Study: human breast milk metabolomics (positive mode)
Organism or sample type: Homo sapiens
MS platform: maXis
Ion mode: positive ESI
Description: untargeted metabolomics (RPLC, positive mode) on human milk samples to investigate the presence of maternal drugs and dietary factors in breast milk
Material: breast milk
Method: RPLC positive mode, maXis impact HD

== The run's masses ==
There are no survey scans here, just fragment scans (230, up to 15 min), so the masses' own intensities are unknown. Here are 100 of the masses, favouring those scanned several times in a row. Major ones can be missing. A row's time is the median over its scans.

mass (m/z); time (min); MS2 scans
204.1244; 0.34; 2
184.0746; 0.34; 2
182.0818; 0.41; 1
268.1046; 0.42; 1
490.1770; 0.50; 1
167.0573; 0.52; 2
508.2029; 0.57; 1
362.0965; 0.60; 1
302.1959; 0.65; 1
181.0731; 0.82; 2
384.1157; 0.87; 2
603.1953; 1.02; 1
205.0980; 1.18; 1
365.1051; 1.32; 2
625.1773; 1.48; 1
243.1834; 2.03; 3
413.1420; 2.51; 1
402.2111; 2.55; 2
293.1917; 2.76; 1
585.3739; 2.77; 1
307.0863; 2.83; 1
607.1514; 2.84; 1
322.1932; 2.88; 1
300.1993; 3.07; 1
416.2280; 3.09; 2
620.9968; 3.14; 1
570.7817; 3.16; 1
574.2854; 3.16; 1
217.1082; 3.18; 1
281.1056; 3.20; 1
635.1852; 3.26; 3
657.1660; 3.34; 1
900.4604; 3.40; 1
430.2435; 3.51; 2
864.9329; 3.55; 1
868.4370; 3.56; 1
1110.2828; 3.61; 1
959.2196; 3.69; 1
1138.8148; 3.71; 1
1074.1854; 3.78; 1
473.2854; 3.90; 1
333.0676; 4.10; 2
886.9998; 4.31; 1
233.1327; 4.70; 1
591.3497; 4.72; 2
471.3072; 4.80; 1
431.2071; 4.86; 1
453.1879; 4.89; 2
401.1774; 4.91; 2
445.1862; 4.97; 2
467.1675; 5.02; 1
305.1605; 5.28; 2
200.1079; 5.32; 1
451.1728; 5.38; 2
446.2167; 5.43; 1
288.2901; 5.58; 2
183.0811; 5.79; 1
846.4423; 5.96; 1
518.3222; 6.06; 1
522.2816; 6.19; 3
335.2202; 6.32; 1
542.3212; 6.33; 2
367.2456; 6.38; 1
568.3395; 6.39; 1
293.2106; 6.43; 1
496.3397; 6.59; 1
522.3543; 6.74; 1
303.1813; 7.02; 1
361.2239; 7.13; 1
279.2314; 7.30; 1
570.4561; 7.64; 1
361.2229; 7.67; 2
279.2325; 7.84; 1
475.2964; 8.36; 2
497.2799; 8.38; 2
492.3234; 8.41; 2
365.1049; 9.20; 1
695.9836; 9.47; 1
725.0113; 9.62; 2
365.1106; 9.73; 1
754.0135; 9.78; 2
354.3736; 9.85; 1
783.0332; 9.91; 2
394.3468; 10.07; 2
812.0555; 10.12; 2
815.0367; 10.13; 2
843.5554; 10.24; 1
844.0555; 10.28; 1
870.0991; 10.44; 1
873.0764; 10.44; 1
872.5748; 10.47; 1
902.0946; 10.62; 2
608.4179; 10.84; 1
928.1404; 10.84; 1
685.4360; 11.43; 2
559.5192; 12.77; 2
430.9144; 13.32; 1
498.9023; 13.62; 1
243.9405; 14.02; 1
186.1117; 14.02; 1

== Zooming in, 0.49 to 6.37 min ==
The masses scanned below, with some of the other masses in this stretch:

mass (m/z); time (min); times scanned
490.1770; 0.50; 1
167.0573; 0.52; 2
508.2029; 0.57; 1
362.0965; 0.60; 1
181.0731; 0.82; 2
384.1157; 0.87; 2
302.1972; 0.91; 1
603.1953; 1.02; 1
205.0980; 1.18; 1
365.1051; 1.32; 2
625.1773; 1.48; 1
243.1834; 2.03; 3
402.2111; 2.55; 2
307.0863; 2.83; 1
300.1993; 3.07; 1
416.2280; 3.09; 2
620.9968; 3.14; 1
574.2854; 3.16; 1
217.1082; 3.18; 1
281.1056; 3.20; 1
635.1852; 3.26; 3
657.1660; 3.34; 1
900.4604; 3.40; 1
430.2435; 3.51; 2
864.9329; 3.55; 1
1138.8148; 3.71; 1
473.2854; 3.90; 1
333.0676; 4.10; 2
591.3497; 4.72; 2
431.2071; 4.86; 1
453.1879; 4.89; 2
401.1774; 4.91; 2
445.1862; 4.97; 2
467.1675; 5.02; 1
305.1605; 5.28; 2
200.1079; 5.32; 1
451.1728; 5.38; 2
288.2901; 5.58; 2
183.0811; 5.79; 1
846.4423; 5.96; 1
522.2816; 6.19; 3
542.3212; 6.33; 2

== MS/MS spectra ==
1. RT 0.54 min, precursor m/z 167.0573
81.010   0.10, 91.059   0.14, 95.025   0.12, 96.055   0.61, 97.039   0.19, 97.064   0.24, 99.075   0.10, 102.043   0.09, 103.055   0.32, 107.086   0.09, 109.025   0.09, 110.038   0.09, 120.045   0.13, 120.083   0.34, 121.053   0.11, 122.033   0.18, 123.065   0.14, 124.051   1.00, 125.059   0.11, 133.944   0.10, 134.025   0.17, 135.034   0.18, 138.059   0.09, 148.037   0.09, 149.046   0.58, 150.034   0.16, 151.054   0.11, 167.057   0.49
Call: Ion C6H7N4O2+, likely [M+H]+ of C6H6N4O2; structure open. Estimated probability 0.92.
Peaks: m/z 167.057 C6H7N4O2+ (precursor) | m/z 149.046 C6H5N4O+ | m/z 124.051 C5H6N3O+ | m/z 123.065 C5H7N4+ | m/z 97.039 C4H5N2O+ | m/z 96.055 C4H6N3+ | m/z 95.025 C4H3N2O+ | m/z 81.010 C3HN2O+
Chance of each structure for C6H6N4O2 [M+H]+: 0.28 1-Methylxanthine, Cn1c(=O)[nH]c2nc[nH]c2c1=O | 0.16 3-Methylxanthine, Cn1c(=O)[nH]c(=O)c2[nH]cnc21 | 0.10 7-Methyl-6,8-dioxypurin, Cn1c(=O)[nH]c2nc[nH]c(=O)c21 | 0.46 something else

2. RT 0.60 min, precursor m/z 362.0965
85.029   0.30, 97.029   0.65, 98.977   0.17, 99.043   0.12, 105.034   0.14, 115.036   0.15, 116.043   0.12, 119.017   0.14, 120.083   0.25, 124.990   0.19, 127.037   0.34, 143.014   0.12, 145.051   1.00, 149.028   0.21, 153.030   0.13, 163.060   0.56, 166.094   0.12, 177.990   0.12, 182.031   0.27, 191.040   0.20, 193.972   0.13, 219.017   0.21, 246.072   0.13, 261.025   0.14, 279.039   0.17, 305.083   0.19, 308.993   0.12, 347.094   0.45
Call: Losses from the precursor: C6H12O6 to 182.031. Low-mass fragments fit 85.029 C4H5O2+.

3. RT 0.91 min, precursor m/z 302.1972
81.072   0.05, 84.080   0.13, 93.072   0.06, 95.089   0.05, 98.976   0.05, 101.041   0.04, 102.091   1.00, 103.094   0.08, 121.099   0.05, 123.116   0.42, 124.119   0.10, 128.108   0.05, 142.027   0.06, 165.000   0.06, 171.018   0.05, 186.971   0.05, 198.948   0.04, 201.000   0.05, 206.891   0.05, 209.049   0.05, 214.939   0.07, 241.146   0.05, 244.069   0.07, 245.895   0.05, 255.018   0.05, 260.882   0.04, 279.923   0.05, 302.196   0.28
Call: Tentative composition C15H28NO5+. This scan alone may not settle the call. Estimated probability 0.71.
Peaks: m/z 302.196 C15H28NO5+ (precursor) | m/z 241.146 C13H21O4+ | m/z 128.108 C7H14NO+ | m/z 123.116 C9H15+ | m/z 102.091 C5H12NO+ | m/z 84.080 C5H10N+
Chance of each structure for C15H27NO5 [M+H]+: 0.15 CC1(C)CC(OC(=O)CCC(=O)O)CC(C)(C)N1CCO | 0.04 CCON1C(C)(C)CC(OC(=O)CCC(=O)O)CC1(C)C | 0.81 something else

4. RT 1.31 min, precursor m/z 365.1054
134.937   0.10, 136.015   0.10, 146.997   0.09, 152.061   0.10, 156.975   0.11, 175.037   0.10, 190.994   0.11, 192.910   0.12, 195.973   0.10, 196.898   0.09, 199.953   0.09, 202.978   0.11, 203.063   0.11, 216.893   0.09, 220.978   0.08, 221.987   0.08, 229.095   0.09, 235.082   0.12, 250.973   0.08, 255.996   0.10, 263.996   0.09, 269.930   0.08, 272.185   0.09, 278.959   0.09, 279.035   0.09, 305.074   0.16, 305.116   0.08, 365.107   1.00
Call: Tentative composition C12H22NaO11+. This scan alone may not settle the call.

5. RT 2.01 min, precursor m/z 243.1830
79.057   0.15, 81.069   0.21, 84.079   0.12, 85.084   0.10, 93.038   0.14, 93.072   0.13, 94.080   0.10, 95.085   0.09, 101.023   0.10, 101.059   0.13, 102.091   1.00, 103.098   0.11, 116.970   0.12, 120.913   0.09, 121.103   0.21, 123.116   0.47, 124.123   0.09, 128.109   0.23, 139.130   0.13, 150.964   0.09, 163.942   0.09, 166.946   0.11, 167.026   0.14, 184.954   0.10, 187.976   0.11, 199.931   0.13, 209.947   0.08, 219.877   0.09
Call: Low-mass fragments fit 103.098 C3H11N4+, 84.079 C5H10N+.

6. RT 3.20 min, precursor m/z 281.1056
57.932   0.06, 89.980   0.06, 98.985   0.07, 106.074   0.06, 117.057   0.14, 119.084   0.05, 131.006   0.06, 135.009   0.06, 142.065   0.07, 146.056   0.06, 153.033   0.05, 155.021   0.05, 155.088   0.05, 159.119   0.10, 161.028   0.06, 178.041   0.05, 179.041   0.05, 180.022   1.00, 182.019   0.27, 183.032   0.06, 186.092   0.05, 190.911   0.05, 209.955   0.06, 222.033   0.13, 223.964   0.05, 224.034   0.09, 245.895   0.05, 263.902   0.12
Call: Tentative composition C14H18ClN2O2+. Estimated probability 0.52.
Peaks: m/z 222.033 C11H9ClNO2+ | m/z 186.092 C12H12NO+ | m/z 183.032 C8H8ClN2O+ | m/z 180.022 C9H7ClNO+ | m/z 178.041 C10H9ClN+ | m/z 142.065 C10H8N+

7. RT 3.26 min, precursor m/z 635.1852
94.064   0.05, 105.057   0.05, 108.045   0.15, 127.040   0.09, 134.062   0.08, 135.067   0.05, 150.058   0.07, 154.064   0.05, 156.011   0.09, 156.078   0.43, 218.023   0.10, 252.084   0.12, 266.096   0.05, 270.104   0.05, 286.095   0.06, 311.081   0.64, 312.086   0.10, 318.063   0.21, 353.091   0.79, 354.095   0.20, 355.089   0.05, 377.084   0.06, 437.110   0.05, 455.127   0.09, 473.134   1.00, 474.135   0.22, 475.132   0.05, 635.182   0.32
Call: [M+H]+ of C24H34N4O14S; probably COc1cc(NS(=O)(=O)c2ccc(NC3OC(CO)C(OC4OC(CO)C(O)C(O)C4O)C(O)C3O)cc2)nc(OC)n1 or a near isomer. Estimated probability 0.73.
Peaks: m/z 635.182 C24H35N4O14S+ (precursor) | m/z 473.134 C18H25N4O9S+ | m/z 311.081 C12H15N4O4S+ | m/z 156.078 C6H10N3O2+ | m/z 156.011 C6H6NO2S+ | m/z 154.064 C3H12N3O2S+ | m/z 150.058 C5H12NO2S+ | m/z 135.067 C6H7N4+ | m/z 127.040 C6H7O3+ | m/z 108.045 C6H6NO+ | m/z 94.064 C6H8N+

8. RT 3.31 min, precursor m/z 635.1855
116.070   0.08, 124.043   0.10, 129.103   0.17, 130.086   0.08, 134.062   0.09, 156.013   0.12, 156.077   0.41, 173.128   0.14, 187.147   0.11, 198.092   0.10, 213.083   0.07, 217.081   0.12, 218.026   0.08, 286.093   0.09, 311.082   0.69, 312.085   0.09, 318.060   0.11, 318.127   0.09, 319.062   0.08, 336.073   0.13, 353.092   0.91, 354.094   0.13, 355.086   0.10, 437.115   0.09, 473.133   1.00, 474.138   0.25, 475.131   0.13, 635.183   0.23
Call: [M+H]+ of C24H34N4O14S; probably COc1cc(NS(=O)(=O)c2ccc(NC3OC(CO)C(OC4OC(CO)C(O)C(O)C4O)C(O)C3O)cc2)nc(OC)n1 or a near isomer. Estimated probability 0.71.
Peaks: m/z 635.183 C24H35N4O14S+ (precursor) | m/z 311.082 C12H15N4O4S+ | m/z 187.147 C14H19+ | m/z 173.128 C8H17N2O2+ | m/z 156.077 C6H10N3O2+ | m/z 130.086 C6H12NO2+ | m/z 129.103 C6H13N2O+ | m/z 124.043 C3H10NO2S+

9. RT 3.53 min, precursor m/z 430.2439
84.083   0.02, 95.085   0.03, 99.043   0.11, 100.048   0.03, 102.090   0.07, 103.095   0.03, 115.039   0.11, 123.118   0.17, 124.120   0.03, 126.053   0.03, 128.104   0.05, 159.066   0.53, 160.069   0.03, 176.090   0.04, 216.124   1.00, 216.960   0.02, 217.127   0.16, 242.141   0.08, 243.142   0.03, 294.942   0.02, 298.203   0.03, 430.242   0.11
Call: [M+H]+ of C21H35NO8, probably COC(=O)CCC(=O)OCCN1C(C)(C)CC(OC(=O)CCC(=O)OC)CC1(C)C. Estimated probability 0.77.
Peaks: m/z 430.242 C21H36NO8+ (precursor) | m/z 242.141 C12H20NO4+ | m/z 216.124 C10H18NO4+ | m/z 159.066 C7H11O4+ (piece *CCOC(=O)CCC(=O)OC) | m/z 123.118 C9H15+ | m/z 115.039 C5H7O3+ (piece *C(=O)CCC(=O)OC) | m/z 102.090 C5H12NO+ | m/z 99.043 C5H7O2+
Chance of each structure for C21H35NO8 [M+H]+: 0.77 COC(=O)CCC(=O)OCCN1C(C)(C)CC(OC(=O)CCC(=O)OC)CC1(C)C | 0.23 something else

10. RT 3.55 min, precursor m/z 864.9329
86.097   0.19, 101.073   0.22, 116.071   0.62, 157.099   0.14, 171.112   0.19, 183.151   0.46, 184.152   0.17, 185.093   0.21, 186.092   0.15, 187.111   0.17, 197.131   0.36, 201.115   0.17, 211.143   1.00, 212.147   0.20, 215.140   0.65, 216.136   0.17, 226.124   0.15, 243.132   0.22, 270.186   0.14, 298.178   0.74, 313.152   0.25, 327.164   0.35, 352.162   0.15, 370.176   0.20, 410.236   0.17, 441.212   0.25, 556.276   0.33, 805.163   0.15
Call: Low-mass fragments fit 116.071 C5H10NO2+, 101.073 C4H9N2O+, 86.097 C5H12N+. Possible markers: 86.097 (leucine or isoleucine immonium).

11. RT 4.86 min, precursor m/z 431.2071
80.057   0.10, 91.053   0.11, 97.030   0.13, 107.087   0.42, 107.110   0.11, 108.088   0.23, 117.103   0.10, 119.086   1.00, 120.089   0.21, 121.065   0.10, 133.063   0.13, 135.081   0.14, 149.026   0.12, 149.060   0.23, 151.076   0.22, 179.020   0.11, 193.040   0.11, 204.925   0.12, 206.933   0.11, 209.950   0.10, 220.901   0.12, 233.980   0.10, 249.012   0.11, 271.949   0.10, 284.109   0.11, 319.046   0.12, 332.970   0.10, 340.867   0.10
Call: The ion is C24H31O7+. Estimated probability 0.91.
Peaks: m/z 179.020 C5H7O7+ | m/z 151.076 C9H11O2+ | m/z 149.060 C9H9O2+ | m/z 135.081 C9H11O+ | m/z 121.065 C8H9O+ | m/z 119.086 C9H11+ | m/z 107.087 C8H11+ | m/z 97.030 C5H5O2+

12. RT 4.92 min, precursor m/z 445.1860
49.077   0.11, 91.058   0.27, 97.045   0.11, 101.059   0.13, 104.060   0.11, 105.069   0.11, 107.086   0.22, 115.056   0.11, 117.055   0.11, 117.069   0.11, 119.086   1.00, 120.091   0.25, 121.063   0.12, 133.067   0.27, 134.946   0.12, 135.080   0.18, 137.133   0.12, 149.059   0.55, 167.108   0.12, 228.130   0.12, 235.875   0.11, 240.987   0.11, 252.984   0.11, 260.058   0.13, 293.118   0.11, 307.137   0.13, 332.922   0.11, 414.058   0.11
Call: Low-mass fragments fit 107.086 C8H11+.

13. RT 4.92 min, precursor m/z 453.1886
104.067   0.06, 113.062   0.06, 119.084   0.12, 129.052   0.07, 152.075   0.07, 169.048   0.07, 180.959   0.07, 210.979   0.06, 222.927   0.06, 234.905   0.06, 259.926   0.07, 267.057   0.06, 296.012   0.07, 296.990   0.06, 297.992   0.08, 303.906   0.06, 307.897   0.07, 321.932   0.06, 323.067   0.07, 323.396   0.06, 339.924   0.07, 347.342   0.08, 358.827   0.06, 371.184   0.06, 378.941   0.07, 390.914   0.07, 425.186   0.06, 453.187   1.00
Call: Tentative composition C24H30NaO7+. Another ion of the same compound would help confirm this.

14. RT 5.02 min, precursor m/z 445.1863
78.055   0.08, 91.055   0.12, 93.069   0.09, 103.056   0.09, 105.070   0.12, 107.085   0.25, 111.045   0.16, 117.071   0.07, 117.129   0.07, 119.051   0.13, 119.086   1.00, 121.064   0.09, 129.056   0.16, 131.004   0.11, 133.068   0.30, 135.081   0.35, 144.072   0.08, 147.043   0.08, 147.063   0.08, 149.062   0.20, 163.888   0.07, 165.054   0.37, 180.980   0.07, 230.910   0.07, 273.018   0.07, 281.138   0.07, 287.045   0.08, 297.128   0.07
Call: Tentative composition C24H29O8+. Estimated probability 0.56.
Peaks: m/z 297.128 C22H17O+ | m/z 281.138 C15H21O5+ | m/z 165.054 C9H9O3+ | m/z 135.081 C9H11O+ | m/z 129.056 C6H9O3+ | m/z 121.064 C8H9O+ | m/z 119.086 C9H11+ | m/z 119.051 C8H7O+ | m/z 117.129 C7H17O+ | m/z 117.071 C9H9+ | m/z 111.045 C6H7O2+ | m/z 107.085 C8H11+ | m/z 105.070 C8H9+ | m/z 103.056 C8H7+ | m/z 93.069 C7H9+ | m/z 91.055 C7H7+

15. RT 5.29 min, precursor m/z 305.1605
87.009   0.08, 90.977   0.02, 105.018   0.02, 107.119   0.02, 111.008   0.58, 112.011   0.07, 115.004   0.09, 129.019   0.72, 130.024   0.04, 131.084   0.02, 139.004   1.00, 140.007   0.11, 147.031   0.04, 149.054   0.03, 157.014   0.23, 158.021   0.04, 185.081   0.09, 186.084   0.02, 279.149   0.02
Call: Ion C14H25O7+, likely [M+H]+ of C14H24O7; structure open. Estimated probability 0.98.
Peaks: m/z 185.081 C9H13O4+ | m/z 157.014 C6H5O5+ | m/z 147.031 C5H7O5+ | m/z 129.019 C5H5O4+ | m/z 115.004 C4H3O4+ | m/z 111.008 C5H3O3+ | m/z 87.009 C3H3O3+
Chance of each structure for C14H24O7 [M+H]+: 0.06 CCCCOC(=O)CC(O)(CC(=O)OCC)C(=O)OCC | 0.05 5-butoxy-3-butoxycarbonyl-3-hydroxy-5-oxopentanoic acid, CCCCOC(=O)CC(O)(CC(=O)O)C(=O)OCCCC | 0.05 1,3-Dibutyl citrate, CCCCOC(=O)CC(O)(CC(=O)OCCCC)C(=O)O | 0.84 something else

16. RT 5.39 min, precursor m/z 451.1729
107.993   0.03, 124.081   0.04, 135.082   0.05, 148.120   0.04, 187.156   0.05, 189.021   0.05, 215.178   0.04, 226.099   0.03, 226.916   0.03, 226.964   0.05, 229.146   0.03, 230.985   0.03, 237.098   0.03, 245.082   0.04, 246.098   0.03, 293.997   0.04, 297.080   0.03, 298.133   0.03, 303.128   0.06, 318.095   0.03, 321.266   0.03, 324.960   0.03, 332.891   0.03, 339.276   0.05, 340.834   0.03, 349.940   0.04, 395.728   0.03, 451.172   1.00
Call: Tentative composition C24H28NaO7+. Another ion of the same compound would help confirm this.

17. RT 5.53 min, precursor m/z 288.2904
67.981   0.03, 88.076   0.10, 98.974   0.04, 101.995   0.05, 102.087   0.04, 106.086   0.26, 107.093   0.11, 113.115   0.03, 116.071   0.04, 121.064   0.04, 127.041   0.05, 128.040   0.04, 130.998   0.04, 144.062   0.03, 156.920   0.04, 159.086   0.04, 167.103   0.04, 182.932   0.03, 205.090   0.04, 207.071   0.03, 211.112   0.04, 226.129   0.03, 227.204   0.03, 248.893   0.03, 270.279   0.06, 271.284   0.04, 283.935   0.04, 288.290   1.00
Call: Tentative composition C17H38NO2+.

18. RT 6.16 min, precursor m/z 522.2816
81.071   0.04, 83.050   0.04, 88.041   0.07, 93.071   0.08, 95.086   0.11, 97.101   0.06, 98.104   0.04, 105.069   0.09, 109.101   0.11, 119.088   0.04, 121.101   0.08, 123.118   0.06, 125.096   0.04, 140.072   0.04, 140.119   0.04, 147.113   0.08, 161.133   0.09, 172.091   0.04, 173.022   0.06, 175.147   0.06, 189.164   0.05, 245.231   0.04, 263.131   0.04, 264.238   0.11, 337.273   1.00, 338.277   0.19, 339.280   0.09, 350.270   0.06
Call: Tentative composition C24H45NO9P+. Estimated probability 0.59.
Peaks: m/z 350.270 C21H36NO3+ | m/z 337.273 C21H37O3+ | m/z 189.164 C14H21+ | m/z 175.147 C13H19+ | m/z 161.133 C12H17+ | m/z 123.118 C9H15+ | m/z 121.101 C9H13+ | m/z 109.101 C8H13+ | m/z 105.069 C8H9+ | m/z 97.101 C7H13+ | m/z 95.086 C7H11+ | m/z 93.071 C7H9+ | m/z 88.041 C3H6NO2+

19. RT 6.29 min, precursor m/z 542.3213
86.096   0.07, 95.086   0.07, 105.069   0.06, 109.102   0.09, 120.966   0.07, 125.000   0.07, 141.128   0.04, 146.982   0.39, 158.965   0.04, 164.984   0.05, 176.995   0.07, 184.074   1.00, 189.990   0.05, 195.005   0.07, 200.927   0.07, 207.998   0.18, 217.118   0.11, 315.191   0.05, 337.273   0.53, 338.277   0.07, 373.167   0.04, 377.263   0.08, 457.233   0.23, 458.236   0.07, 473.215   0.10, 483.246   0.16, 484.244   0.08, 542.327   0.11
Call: Tentative composition C26H50NNaO7P+. Estimated probability 0.72. Likely class: Glycerophospholipids. This scan alone may not settle the call.
Peaks: m/z 542.327 C26H50NNaO7P+ (precursor) | m/z 484.244 C22H40NNaO7P+ | m/z 483.246 C23H41NaO7P+ | m/z 457.233 C21H39NaO7P+ | m/z 207.998 C3H8NNaO6P+ | m/z 146.982 C2H5NaO4P+ | m/z 141.128 C9H17O+ | m/z 109.102 C8H13+ | m/z 95.086 C7H11+ | m/z 86.096 C5H12N+

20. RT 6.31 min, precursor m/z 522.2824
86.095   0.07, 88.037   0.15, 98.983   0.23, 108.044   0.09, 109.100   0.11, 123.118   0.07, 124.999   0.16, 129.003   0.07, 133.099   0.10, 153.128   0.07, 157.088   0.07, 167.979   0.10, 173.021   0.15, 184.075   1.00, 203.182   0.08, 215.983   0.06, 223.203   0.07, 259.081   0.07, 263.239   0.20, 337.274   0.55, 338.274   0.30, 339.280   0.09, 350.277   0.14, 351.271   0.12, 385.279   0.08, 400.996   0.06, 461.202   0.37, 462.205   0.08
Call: Tentatively the lipid LPS 18:2 (C24H44NO9P, [M+H]+). This scan alone may not settle the call. Estimated probability 0.54.
Peaks: m/z 337.274 C21H37O3+ | m/z 263.239 C18H31O+ | m/z 203.182 C15H23+ | m/z 173.021 C3H10O6P+ | m/z 153.128 C10H17O+ | m/z 124.999 C2H6O4P+ | m/z 123.118 C9H15+ | m/z 109.100 C8H13+ | m/z 108.044 C6H6NO+ | m/z 98.983 H4O4P+ | m/z 86.095 C5H12N+

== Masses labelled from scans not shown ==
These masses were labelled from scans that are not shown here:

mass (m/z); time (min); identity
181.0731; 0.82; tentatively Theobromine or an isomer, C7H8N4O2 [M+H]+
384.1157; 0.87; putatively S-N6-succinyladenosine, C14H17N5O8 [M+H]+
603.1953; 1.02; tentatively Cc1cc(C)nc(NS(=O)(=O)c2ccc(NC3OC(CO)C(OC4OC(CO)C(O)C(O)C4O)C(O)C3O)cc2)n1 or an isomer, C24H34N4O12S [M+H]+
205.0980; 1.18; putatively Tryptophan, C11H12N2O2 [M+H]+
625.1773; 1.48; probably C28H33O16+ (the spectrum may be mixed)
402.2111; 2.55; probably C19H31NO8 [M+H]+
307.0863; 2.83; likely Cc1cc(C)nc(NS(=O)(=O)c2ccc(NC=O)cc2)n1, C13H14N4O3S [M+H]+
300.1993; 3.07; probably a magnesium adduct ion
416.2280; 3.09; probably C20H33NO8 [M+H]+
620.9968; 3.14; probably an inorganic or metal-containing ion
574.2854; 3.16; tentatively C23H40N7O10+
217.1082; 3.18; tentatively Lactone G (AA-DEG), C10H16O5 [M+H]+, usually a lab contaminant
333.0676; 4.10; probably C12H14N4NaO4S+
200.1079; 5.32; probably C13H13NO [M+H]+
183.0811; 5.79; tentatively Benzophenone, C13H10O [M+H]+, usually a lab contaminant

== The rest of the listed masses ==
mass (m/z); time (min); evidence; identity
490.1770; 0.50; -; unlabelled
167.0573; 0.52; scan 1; probably C6H6N4O2 [M+H]+
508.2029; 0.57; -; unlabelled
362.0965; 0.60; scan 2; unlabelled
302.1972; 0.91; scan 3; tentatively C15H28NO5+
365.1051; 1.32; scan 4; tentatively C12H22NaO11+
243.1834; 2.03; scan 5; unlabelled
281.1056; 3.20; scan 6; tentatively C14H18ClN2O2+
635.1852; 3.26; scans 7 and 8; likely COc1cc(NS(=O)(=O)c2ccc(NC3OC(CO)C(OC4OC(CO)C(O)C(O)C4O)C(O)C3O)cc2)nc(OC)n1 or an isomer, C24H34N4O14S [M+H]+
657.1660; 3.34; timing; probably [M+Na]+ of the molecule that gives 635.1852 (C24H34N4O14S)
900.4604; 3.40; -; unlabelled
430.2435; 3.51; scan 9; likely COC(=O)CCC(=O)OCCN1C(C)(C)CC(OC(=O)CCC(=O)OC)CC1(C)C, C21H35NO8 [M+H]+, usually a lab contaminant
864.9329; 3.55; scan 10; unlabelled
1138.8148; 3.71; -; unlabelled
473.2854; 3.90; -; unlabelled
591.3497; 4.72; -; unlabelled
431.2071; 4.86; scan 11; C24H31O7+
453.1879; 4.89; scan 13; tentatively C24H30NaO7+
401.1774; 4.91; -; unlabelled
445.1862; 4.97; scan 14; tentatively C24H29O8+
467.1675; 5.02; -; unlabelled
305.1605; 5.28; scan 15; probably C14H24O7 [M+H]+
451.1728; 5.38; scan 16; tentatively C24H28NaO7+
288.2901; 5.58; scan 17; tentatively C17H38NO2+
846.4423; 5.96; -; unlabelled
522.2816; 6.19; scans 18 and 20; tentatively LPS 18:2, C24H44NO9P [M+H]+
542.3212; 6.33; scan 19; tentatively C26H50NNaO7P+

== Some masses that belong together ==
- At 3.26 min, 2 masses probably come from one molecule, likely COc1cc(NS(=O)(=O)c2ccc(NC3OC(CO)C(OC4OC(CO)C(O)C(O)C4O)C(O)C3O)cc2)nc(OC)n1 or an isomer (C24H34N4O14S): 635.1852 [M+H]+ and 657.1660 [M+Na]+.